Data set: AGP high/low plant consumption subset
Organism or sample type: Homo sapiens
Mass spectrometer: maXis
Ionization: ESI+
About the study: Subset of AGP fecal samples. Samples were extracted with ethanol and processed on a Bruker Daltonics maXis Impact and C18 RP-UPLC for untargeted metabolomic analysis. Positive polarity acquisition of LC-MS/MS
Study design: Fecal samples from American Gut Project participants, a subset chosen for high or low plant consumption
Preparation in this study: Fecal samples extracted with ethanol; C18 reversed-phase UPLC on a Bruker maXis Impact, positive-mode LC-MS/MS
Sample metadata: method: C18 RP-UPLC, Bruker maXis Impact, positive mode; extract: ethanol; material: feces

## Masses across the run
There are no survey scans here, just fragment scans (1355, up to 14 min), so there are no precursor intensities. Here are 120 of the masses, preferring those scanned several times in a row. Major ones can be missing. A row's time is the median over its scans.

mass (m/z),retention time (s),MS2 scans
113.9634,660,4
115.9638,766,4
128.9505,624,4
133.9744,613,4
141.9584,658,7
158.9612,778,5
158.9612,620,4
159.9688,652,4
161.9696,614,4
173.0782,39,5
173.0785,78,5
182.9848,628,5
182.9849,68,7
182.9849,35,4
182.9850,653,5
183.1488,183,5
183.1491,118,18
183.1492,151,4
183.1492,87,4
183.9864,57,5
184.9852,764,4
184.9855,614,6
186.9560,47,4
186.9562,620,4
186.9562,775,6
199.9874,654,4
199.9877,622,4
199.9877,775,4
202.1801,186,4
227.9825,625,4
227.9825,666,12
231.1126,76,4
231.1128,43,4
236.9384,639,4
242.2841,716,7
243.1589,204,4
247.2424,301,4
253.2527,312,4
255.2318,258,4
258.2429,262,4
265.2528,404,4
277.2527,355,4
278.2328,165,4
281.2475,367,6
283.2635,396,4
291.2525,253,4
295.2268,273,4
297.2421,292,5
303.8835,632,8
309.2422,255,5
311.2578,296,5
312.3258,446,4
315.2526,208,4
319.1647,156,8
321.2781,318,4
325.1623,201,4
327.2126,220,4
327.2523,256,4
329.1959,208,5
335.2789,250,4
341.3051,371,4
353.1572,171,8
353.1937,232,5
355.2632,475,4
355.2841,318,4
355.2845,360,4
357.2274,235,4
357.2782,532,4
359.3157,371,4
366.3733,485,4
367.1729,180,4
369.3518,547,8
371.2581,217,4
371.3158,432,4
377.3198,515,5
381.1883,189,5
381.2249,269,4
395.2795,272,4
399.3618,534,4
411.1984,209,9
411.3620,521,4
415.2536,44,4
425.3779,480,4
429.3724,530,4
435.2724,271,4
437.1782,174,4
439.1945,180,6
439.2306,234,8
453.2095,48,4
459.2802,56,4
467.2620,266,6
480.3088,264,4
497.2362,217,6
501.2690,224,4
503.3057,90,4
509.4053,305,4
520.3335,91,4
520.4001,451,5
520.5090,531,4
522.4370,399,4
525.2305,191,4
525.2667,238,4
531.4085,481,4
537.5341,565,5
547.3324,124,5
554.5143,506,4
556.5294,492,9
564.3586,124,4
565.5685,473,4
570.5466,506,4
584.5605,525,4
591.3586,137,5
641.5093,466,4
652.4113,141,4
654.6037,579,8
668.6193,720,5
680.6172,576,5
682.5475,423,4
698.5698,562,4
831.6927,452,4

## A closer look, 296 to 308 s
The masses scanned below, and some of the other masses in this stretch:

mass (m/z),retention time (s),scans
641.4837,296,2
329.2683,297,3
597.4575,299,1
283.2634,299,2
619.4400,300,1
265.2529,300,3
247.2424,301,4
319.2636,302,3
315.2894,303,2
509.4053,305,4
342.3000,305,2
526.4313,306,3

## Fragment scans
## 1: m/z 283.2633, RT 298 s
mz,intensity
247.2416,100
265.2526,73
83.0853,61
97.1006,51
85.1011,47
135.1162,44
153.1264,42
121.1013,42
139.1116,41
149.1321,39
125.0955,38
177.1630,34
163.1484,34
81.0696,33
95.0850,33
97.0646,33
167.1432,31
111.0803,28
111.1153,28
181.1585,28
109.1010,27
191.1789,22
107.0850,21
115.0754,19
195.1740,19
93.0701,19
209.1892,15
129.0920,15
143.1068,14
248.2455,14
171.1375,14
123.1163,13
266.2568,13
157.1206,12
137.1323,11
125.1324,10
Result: Composition C18H35O2+; not identified further. Confidence 1.00.
Peak assignments: m/z 81.0696 C6H9+ | m/z 83.0853 C6H11+ | m/z 85.1011 C6H13+ | m/z 93.0701 C7H9+ | m/z 95.0850 C7H11+ | m/z 97.0646 C6H9O+ | m/z 97.1006 C7H13+ | m/z 107.0850 C8H11+ | m/z 109.1010 C8H13+ | m/z 111.0803 C7H11O+ | m/z 115.0754 C6H11O2+ | m/z 121.1013 C9H13+ | m/z 123.1163 C9H15+ | m/z 125.0955 C8H13O+ | m/z 125.1324 C9H17+ | m/z 135.1162 C10H15+ | m/z 137.1323 C10H17+ | m/z 139.1116 C9H15O+ | m/z 143.1068 C8H15O2+ | m/z 149.1321 C11H17+ | m/z 153.1264 C10H17O+ | m/z 167.1432 C11H19O+ | m/z 171.1375 C10H19O2+ | m/z 181.1585 C12H21O+ | m/z 195.1740 C13H23O+ loss of C5H12O | m/z 209.1892 C14H25O+ loss of C4H10O | m/z 247.2416 C18H31+ loss of 2 H2O | m/z 265.2526 C18H33O+ loss of H2O

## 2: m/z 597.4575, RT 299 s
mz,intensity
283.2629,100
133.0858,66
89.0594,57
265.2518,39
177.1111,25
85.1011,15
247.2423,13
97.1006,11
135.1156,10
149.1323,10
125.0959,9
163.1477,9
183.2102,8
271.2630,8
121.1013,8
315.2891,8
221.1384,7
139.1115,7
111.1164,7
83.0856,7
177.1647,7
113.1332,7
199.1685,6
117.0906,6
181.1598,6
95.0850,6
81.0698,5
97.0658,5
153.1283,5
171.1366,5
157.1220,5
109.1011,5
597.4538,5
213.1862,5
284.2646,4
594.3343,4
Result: C31H65O10+; most likely C31H64O10 as [M+H]+. No structure assigned. Confidence 0.94. Likely class: Organooxygen compounds.
Possible structures for C31H64O10 [M+H]+ (probability): CCCCCCCCCCCCCOCCOCCOCCOCCOCCOCCOCCOCCOCCO 0.22 | CC(C)CCCCCCCCCCOCCOCCOCCOCCOCCOCCOCCOCCOCCO 0.05 | other 0.73
Peak assignments: m/z 81.0698 C6H9+ | m/z 83.0856 C6H11+ | m/z 85.1011 C6H13+ | m/z 89.0594 C4H9O2+ | m/z 95.0850 C7H11+ | m/z 97.1006 C7H13+ | m/z 109.1011 C8H13+ | m/z 111.1164 C8H15+ | m/z 113.1332 C8H17+ | m/z 117.0906 C6H13O2+ | m/z 121.1013 C9H13+ | m/z 125.0959 C8H13O+ | m/z 133.0858 C6H13O3+ | m/z 135.1156 C10H15+ | m/z 139.1115 C9H15O+ | m/z 149.1323 C11H17+ | m/z 157.1220 C9H17O2+ | m/z 163.1477 C12H19+ | m/z 177.1111 C8H17O4+ | m/z 183.2102 C13H27+ | m/z 199.1685 C12H23O2+ | m/z 221.1384 C10H21O5+ | m/z 247.2423 C18H31+ | m/z 265.2518 C18H33O+ | m/z 271.2630 C17H35O2+ | m/z 283.2629 C18H35O2+ | m/z 315.2891 C19H39O3+ | m/z 597.4538 C31H65O10+ precursor

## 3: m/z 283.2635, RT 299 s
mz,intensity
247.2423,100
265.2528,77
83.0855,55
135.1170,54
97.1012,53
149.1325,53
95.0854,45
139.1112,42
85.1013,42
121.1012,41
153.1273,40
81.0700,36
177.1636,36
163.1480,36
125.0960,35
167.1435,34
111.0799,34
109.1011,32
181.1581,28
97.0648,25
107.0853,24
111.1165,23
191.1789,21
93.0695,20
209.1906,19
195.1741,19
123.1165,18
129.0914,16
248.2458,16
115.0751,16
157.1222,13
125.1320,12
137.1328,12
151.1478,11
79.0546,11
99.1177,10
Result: Composition C18H35O2+; not identified further. Confidence 1.00.
Peak assignments: m/z 79.0546 C6H7+ | m/z 81.0700 C6H9+ | m/z 83.0855 C6H11+ | m/z 85.1013 C6H13+ | m/z 93.0695 C7H9+ | m/z 95.0854 C7H11+ | m/z 97.0648 C6H9O+ | m/z 97.1012 C7H13+ | m/z 107.0853 C8H11+ | m/z 109.1011 C8H13+ | m/z 111.0799 C7H11O+ | m/z 111.1165 C8H15+ | m/z 115.0751 C6H11O2+ | m/z 121.1012 C9H13+ | m/z 123.1165 C9H15+ | m/z 125.0960 C8H13O+ | m/z 125.1320 C9H17+ | m/z 129.0914 C7H13O2+ | m/z 135.1170 C10H15+ | m/z 137.1328 C10H17+ | m/z 139.1112 C9H15O+ | m/z 149.1325 C11H17+ | m/z 151.1478 C11H19+ | m/z 153.1273 C10H17O+ | m/z 157.1222 C9H17O2+ | m/z 167.1435 C11H19O+ | m/z 181.1581 C12H21O+ | m/z 195.1741 C13H23O+ loss of C5H12O | m/z 247.2423 C18H31+ loss of 2 H2O | m/z 265.2528 C18H33O+ loss of H2O

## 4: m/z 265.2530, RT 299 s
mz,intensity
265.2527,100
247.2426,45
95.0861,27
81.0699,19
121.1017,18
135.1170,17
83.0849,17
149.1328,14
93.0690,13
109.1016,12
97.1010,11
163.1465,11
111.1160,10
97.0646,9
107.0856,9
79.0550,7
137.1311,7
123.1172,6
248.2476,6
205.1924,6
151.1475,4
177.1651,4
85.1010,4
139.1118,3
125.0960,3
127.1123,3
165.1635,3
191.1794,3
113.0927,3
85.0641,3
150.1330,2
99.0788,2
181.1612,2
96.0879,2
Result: Composition C18H33O+; not identified further. Possibly formed in the source. Confidence 1.00.
Peak assignments: m/z 79.0550 C6H7+ | m/z 81.0699 C6H9+ | m/z 83.0849 C6H11+ | m/z 85.0641 C5H9O+ | m/z 85.1010 C6H13+ | m/z 93.0690 C7H9+ | m/z 95.0861 C7H11+ | m/z 97.0646 C6H9O+ | m/z 97.1010 C7H13+ | m/z 107.0856 C8H11+ | m/z 109.1016 C8H13+ | m/z 111.1160 C8H15+ | m/z 121.1017 C9H13+ | m/z 123.1172 C9H15+ | m/z 125.0960 C8H13O+ | m/z 127.1123 C8H15O+ | m/z 135.1170 C10H15+ | m/z 139.1118 C9H15O+ | m/z 149.1328 C11H17+ | m/z 151.1475 C11H19+ | m/z 165.1635 C12H21+ | m/z 191.1794 C14H23+ loss of C4H10O | m/z 247.2426 C18H31+ loss of H2O | m/z 265.2527 C18H33O+ precursor

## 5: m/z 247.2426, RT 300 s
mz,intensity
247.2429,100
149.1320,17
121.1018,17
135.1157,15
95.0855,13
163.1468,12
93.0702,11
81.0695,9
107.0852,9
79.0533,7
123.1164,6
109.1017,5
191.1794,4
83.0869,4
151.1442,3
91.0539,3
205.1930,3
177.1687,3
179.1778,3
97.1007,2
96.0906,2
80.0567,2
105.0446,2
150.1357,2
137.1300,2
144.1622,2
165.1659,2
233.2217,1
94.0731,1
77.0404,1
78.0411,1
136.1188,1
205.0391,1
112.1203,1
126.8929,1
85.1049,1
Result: Composition C18H31+; not identified further. Confidence 1.00.
Peak assignments: m/z 79.0533 C6H7+ | m/z 81.0695 C6H9+ | m/z 91.0539 C7H7+ | m/z 93.0702 C7H9+ | m/z 95.0855 C7H11+ | m/z 97.1007 C7H13+ | m/z 107.0852 C8H11+ | m/z 109.1017 C8H13+ | m/z 121.1018 C9H13+ | m/z 123.1164 C9H15+ | m/z 135.1157 C10H15+ | m/z 149.1320 C11H17+ loss of C7H14 | m/z 163.1468 C12H19+ loss of C6H12 | m/z 191.1794 C14H23+ loss of C4H8 | m/z 247.2429 C18H31+ precursor

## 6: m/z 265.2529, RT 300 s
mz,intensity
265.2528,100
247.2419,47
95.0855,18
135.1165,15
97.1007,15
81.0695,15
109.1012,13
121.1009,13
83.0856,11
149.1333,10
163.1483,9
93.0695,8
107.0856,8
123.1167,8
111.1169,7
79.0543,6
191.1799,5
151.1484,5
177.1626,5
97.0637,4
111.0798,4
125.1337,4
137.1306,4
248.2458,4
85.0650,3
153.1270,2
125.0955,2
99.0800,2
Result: Composition C18H33O+; not identified further. Possibly formed in the source. Confidence 1.00.
Peak assignments: m/z 79.0543 C6H7+ | m/z 81.0695 C6H9+ | m/z 83.0856 C6H11+ | m/z 85.0650 C5H9O+ | m/z 93.0695 C7H9+ | m/z 95.0855 C7H11+ | m/z 97.0637 C6H9O+ | m/z 97.1007 C7H13+ | m/z 99.0800 C6H11O+ | m/z 107.0856 C8H11+ | m/z 109.1012 C8H13+ | m/z 111.0798 C7H11O+ | m/z 111.1169 C8H15+ | m/z 121.1009 C9H13+ | m/z 123.1167 C9H15+ | m/z 125.0955 C8H13O+ | m/z 135.1165 C10H15+ | m/z 151.1484 C11H19+ | m/z 153.1270 C10H17O+ | m/z 163.1483 C12H19+ | m/z 177.1626 C13H21+ loss of C5H12O | m/z 191.1799 C14H23+ loss of C4H10O | m/z 247.2419 C18H31+ loss of H2O | m/z 265.2528 C18H33O+ precursor

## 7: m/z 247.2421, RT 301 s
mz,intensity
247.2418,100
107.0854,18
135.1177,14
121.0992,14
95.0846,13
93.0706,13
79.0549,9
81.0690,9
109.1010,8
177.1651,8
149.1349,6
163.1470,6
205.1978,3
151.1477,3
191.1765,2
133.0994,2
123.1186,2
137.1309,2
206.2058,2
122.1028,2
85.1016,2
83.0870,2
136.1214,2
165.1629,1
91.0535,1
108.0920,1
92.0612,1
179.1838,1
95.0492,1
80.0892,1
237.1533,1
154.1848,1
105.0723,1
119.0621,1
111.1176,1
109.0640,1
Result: Composition C18H31+; not identified further. Another ion of the same compound would help confirm this. Confidence 0.98.
Peak assignments: m/z 79.0549 C6H7+ | m/z 81.0690 C6H9+ | m/z 85.1016 C6H13+ | m/z 91.0535 C7H7+ | m/z 93.0706 C7H9+ | m/z 95.0846 C7H11+ | m/z 107.0854 C8H11+ | m/z 109.1010 C8H13+ | m/z 151.1477 C11H19+ loss of C7H12 | m/z 163.1470 C12H19+ loss of C6H12 | m/z 165.1629 C12H21+ loss of C6H10 | m/z 247.2418 C18H31+ precursor

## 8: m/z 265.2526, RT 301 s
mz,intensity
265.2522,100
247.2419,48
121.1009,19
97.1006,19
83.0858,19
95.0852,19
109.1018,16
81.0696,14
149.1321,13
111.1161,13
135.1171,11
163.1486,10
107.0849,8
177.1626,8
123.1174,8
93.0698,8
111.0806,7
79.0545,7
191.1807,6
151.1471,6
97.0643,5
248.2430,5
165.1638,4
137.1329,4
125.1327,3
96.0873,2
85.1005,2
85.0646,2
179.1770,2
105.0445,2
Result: Composition C18H33O+; not identified further. Possibly formed in the source. Confidence 1.00.
Peak assignments: m/z 79.0545 C6H7+ | m/z 81.0696 C6H9+ | m/z 83.0858 C6H11+ | m/z 85.0646 C5H9O+ | m/z 85.1005 C6H13+ | m/z 93.0698 C7H9+ | m/z 95.0852 C7H11+ | m/z 97.0643 C6H9O+ | m/z 97.1006 C7H13+ | m/z 107.0849 C8H11+ | m/z 109.1018 C8H13+ | m/z 111.0806 C7H11O+ | m/z 111.1161 C8H15+ | m/z 121.1009 C9H13+ | m/z 123.1174 C9H15+ | m/z 125.1327 C9H17+ | m/z 135.1171 C10H15+ | m/z 137.1329 C10H17+ | m/z 149.1321 C11H17+ | m/z 151.1471 C11H19+ | m/z 163.1486 C12H19+ | m/z 165.1638 C12H21+ | m/z 177.1626 C13H21+ loss of C5H12O | m/z 247.2419 C18H31+ loss of H2O | m/z 265.2522 C18H33O+ precursor

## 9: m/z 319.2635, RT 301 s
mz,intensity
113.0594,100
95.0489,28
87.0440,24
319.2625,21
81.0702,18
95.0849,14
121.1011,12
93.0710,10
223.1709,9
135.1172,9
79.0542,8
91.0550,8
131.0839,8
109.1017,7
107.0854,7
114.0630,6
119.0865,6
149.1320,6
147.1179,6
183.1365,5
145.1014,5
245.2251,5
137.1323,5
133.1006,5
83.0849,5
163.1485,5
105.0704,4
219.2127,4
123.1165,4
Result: Composition C21H35O2+; not identified further. Confidence 1.00.
Peak assignments: m/z 79.0542 C6H7+ | m/z 81.0702 C6H9+ | m/z 83.0849 C6H11+ | m/z 87.0440 C4H7O2+ | m/z 91.0550 C7H7+ | m/z 95.0489 C6H7O+ | m/z 95.0849 C7H11+ | m/z 105.0704 C8H9+ | m/z 107.0854 C8H11+ | m/z 109.1017 C8H13+ | m/z 113.0594 C6H9O2+ | m/z 121.1011 C9H13+ | m/z 123.1165 C9H15+ | m/z 133.1006 C10H13+ | m/z 135.1172 C10H15+ | m/z 137.1323 C10H17+ | m/z 145.1014 C11H13+ | m/z 149.1320 C11H17+ | m/z 163.1485 C12H19+ | m/z 245.2251 C18H29+ loss of C3H6O2 | m/z 319.2625 C21H35O2+ precursor

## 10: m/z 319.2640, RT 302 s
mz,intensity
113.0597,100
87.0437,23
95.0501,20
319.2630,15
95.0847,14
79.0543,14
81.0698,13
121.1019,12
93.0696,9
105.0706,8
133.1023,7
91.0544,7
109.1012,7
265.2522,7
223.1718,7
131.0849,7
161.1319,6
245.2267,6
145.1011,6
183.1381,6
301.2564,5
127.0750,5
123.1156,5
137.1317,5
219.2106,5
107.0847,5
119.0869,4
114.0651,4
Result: Composition C21H35O2+; not identified further. Confidence 1.00.
Peak assignments: m/z 79.0543 C6H7+ | m/z 81.0698 C6H9+ | m/z 87.0437 C4H7O2+ | m/z 91.0544 C7H7+ | m/z 93.0696 C7H9+ | m/z 95.0847 C7H11+ | m/z 105.0706 C8H9+ | m/z 107.0847 C8H11+ | m/z 109.1012 C8H13+ | m/z 113.0597 C6H9O2+ | m/z 121.1019 C9H13+ | m/z 123.1156 C9H15+ | m/z 127.0750 C7H11O2+ | m/z 131.0849 C10H11+ | m/z 137.1317 C10H17+ | m/z 145.1011 C11H13+ | m/z 161.1319 C12H17+ | m/z 183.1381 C11H19O2+ | m/z 219.2106 C16H27+ | m/z 245.2267 C18H29+ loss of C3H6O2 | m/z 265.2522 C18H33O+ loss of C3H2O | m/z 319.2630 C21H35O2+ precursor

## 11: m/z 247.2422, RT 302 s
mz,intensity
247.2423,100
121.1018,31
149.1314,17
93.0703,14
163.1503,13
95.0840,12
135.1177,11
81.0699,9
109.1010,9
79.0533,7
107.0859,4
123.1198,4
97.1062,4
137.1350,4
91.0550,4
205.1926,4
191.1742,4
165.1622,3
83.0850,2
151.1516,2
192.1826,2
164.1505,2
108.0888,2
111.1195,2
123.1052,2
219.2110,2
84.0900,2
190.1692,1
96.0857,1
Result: Composition C18H31+; not identified further. Another ion of the same compound would help confirm this. Confidence 0.97.
Peak assignments: m/z 79.0533 C6H7+ | m/z 81.0699 C6H9+ | m/z 83.0850 C6H11+ | m/z 91.0550 C7H7+ | m/z 93.0703 C7H9+ | m/z 107.0859 C8H11+ | m/z 109.1010 C8H13+ | m/z 121.1018 C9H13+ | m/z 149.1314 C11H17+ loss of C7H14 | m/z 219.2110 C16H27+ loss of C2H4 | m/z 247.2423 C18H31+ precursor

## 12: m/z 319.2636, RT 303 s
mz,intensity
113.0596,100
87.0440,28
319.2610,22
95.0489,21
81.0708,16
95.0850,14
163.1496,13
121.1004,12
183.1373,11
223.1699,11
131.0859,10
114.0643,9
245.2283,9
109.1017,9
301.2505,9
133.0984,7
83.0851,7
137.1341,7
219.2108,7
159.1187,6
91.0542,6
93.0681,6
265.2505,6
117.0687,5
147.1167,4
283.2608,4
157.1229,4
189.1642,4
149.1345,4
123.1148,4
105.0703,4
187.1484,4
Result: Composition C21H35O2+; not identified further. Confidence 1.00.
Peak assignments: m/z 83.0851 C6H11+ | m/z 87.0440 C4H7O2+ | m/z 91.0542 C7H7+ | m/z 95.0489 C6H7O+ | m/z 95.0850 C7H11+ | m/z 105.0703 C8H9+ | m/z 109.1017 C8H13+ | m/z 113.0596 C6H9O2+ | m/z 117.0687 C9H9+ | m/z 121.1004 C9H13+ | m/z 131.0859 C10H11+ | m/z 147.1167 C11H15+ | m/z 157.1229 C9H17O2+ | m/z 183.1373 C11H19O2+ | m/z 187.1484 C14H19+ | m/z 189.1642 C14H21+ | m/z 219.2108 C16H27+ | m/z 301.2505 C21H33O+ loss of H2O | m/z 319.2610 C21H35O2+ precursor

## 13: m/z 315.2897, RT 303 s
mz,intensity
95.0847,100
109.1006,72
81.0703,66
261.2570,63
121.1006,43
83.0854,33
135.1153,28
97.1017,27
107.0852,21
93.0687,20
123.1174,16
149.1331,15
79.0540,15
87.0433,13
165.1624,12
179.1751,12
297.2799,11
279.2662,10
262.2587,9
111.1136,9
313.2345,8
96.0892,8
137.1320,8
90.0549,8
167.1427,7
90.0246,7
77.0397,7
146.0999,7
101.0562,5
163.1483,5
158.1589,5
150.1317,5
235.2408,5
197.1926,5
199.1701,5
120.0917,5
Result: Composition C19H39O3+; not identified further. Confidence 1.00.
Peak assignments: m/z 79.0540 C6H7+ | m/z 81.0703 C6H9+ | m/z 83.0854 C6H11+ | m/z 87.0433 C4H7O2+ | m/z 93.0687 C7H9+ | m/z 95.0847 C7H11+ | m/z 97.1017 C7H13+ | m/z 107.0852 C8H11+ | m/z 109.1006 C8H13+ | m/z 121.1006 C9H13+ | m/z 123.1174 C9H15+ | m/z 137.1320 C10H17+ | m/z 149.1331 C11H17+ | m/z 163.1483 C12H19+ | m/z 167.1427 C11H19O+ | m/z 235.2408 C17H31+ | m/z 261.2570 C19H33+ loss of 3 H2O

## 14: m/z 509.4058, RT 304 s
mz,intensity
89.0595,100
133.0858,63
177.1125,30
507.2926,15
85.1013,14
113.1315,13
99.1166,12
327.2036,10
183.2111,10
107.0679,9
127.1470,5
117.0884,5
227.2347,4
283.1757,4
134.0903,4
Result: C27H57O8+; most likely C27H56O8 as [M+H]+. No structure assigned. Confidence 0.97. Likely class: Organooxygen compounds.
Possible structures for C27H56O8 [M+H]+ (probability): CCCCCCCCCCCCCOCCOCCOCCOCCOCCOCCOCCO 0.13 | CC(C)CCCCCCCCCCOCCOCCOCCOCCOCCOCCOCCO 0.09 | other 0.78
Peak assignments: m/z 85.1013 C6H13+ | m/z 99.1166 C7H15+ | m/z 113.1315 C8H17+ | m/z 127.1470 C9H19+ | m/z 183.2111 C13H27+ | m/z 283.1757 C12H27O7+

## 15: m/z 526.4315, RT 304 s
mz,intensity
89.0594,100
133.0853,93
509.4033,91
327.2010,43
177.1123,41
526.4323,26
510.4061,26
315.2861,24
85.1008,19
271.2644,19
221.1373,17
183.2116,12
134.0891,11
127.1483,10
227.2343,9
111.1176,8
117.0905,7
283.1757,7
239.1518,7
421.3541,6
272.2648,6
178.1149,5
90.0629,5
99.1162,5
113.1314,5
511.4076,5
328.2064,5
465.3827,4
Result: Comes out with scan 14, and together they fit one molecule, C27H56O8, as [M+H]+ there and [M+NH4]+ here. The ion is then C27H60NO8+.
Possible structures for C27H56O8 [M+NH4]+ (probability): CCCCCCCCCCCCCOCCOCCOCCOCCOCCOCCOCCO 0.19 | CC(C)CCCCCCCCCCOCCOCCOCCOCCOCCOCCOCCO 0.16 | other 0.65
Peak assignments: m/z 85.1008 C6H13+ | m/z 99.1162 C7H15+ | m/z 113.1314 C8H17+ | m/z 117.0905 C6H13O2+ | m/z 127.1483 C9H19+ | m/z 283.1757 C12H27O7+ | m/z 327.2010 C14H31O8+ | m/z 509.4033 C27H57O8+ loss of NH3 | m/z 526.4323 C27H60NO8+ precursor

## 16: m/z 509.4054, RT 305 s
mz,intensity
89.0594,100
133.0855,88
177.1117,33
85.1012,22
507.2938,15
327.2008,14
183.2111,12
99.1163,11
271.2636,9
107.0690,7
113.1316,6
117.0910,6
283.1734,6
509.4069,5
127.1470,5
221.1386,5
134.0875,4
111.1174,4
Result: C27H57O8+; most likely C27H56O8 as [M+H]+. No structure assigned. Confidence 0.97.
Possible structures for C27H56O8 [M+H]+ (probability): CCCCCCCCCCCCCOCCOCCOCCOCCOCCOCCOCCO 0.13 | CC(C)CCCCCCCCCCOCCOCCOCCOCCOCCOCCOCCO 0.09 | other 0.78
Peak assignments: m/z 85.1012 C6H13+ | m/z 99.1163 C7H15+ | m/z 111.1174 C8H15+ | m/z 113.1316 C8H17+ | m/z 117.0910 C6H13O2+ | m/z 127.1470 C9H19+ | m/z 183.2111 C13H27+ | m/z 271.2636 C17H35O2+ | m/z 283.1734 C12H27O7+ | m/z 327.2008 C14H31O8+ | m/z 509.4069 C27H57O8+ precursor

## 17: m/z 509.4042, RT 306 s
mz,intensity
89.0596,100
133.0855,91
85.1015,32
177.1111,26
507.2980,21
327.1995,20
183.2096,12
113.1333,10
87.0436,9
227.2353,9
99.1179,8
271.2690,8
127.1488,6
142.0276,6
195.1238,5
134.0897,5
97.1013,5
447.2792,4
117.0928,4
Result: C27H57O8+; most likely C27H56O8 as [M+H]+. No structure assigned. Confidence 0.96. Likely class: Organooxygen compounds.
Possible structures for C27H56O8 [M+H]+ (probability): CCCCCCCCCCCCCOCCOCCOCCOCCOCCOCCOCCO 0.13 | CC(C)CCCCCCCCCCOCCOCCOCCOCCOCCOCCOCCO 0.09 | other 0.78
Peak assignments: m/z 85.1015 C6H13+ | m/z 87.0436 C4H7O2+ | m/z 97.1013 C7H13+ | m/z 127.1488 C9H19+ | m/z 183.2096 C13H27+ | m/z 327.1995 C14H31O8+

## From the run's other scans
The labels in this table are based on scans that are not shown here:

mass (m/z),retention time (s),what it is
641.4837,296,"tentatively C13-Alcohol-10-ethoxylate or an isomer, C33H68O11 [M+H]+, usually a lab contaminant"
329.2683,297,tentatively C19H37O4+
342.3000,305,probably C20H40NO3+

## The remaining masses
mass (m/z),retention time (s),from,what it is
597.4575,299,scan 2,probably C31H64O10 [M+H]+
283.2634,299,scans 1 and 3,C18H35O2+
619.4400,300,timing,probably [M+Na]+ of the molecule that gives 597.4575 (C31H64O10)
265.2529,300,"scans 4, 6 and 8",C18H33O+
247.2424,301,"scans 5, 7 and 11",C18H31+
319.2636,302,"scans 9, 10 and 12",C21H35O2+
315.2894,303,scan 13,C19H39O3+
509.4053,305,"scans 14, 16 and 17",probably C27H56O8 [M+H]+
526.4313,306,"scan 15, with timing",probably [M+NH4]+ of the molecule that gives 509.4053 (C27H56O8)

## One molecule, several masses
- At 299 s, 2 masses probably come from one molecule, C31H64O10: 597.4575 [M+H]+ and 619.4400 [M+Na]+.
- At 305 s, 2 masses probably come from one molecule, C27H56O8: 509.4053 [M+H]+ and 526.4313 [M+NH4]+.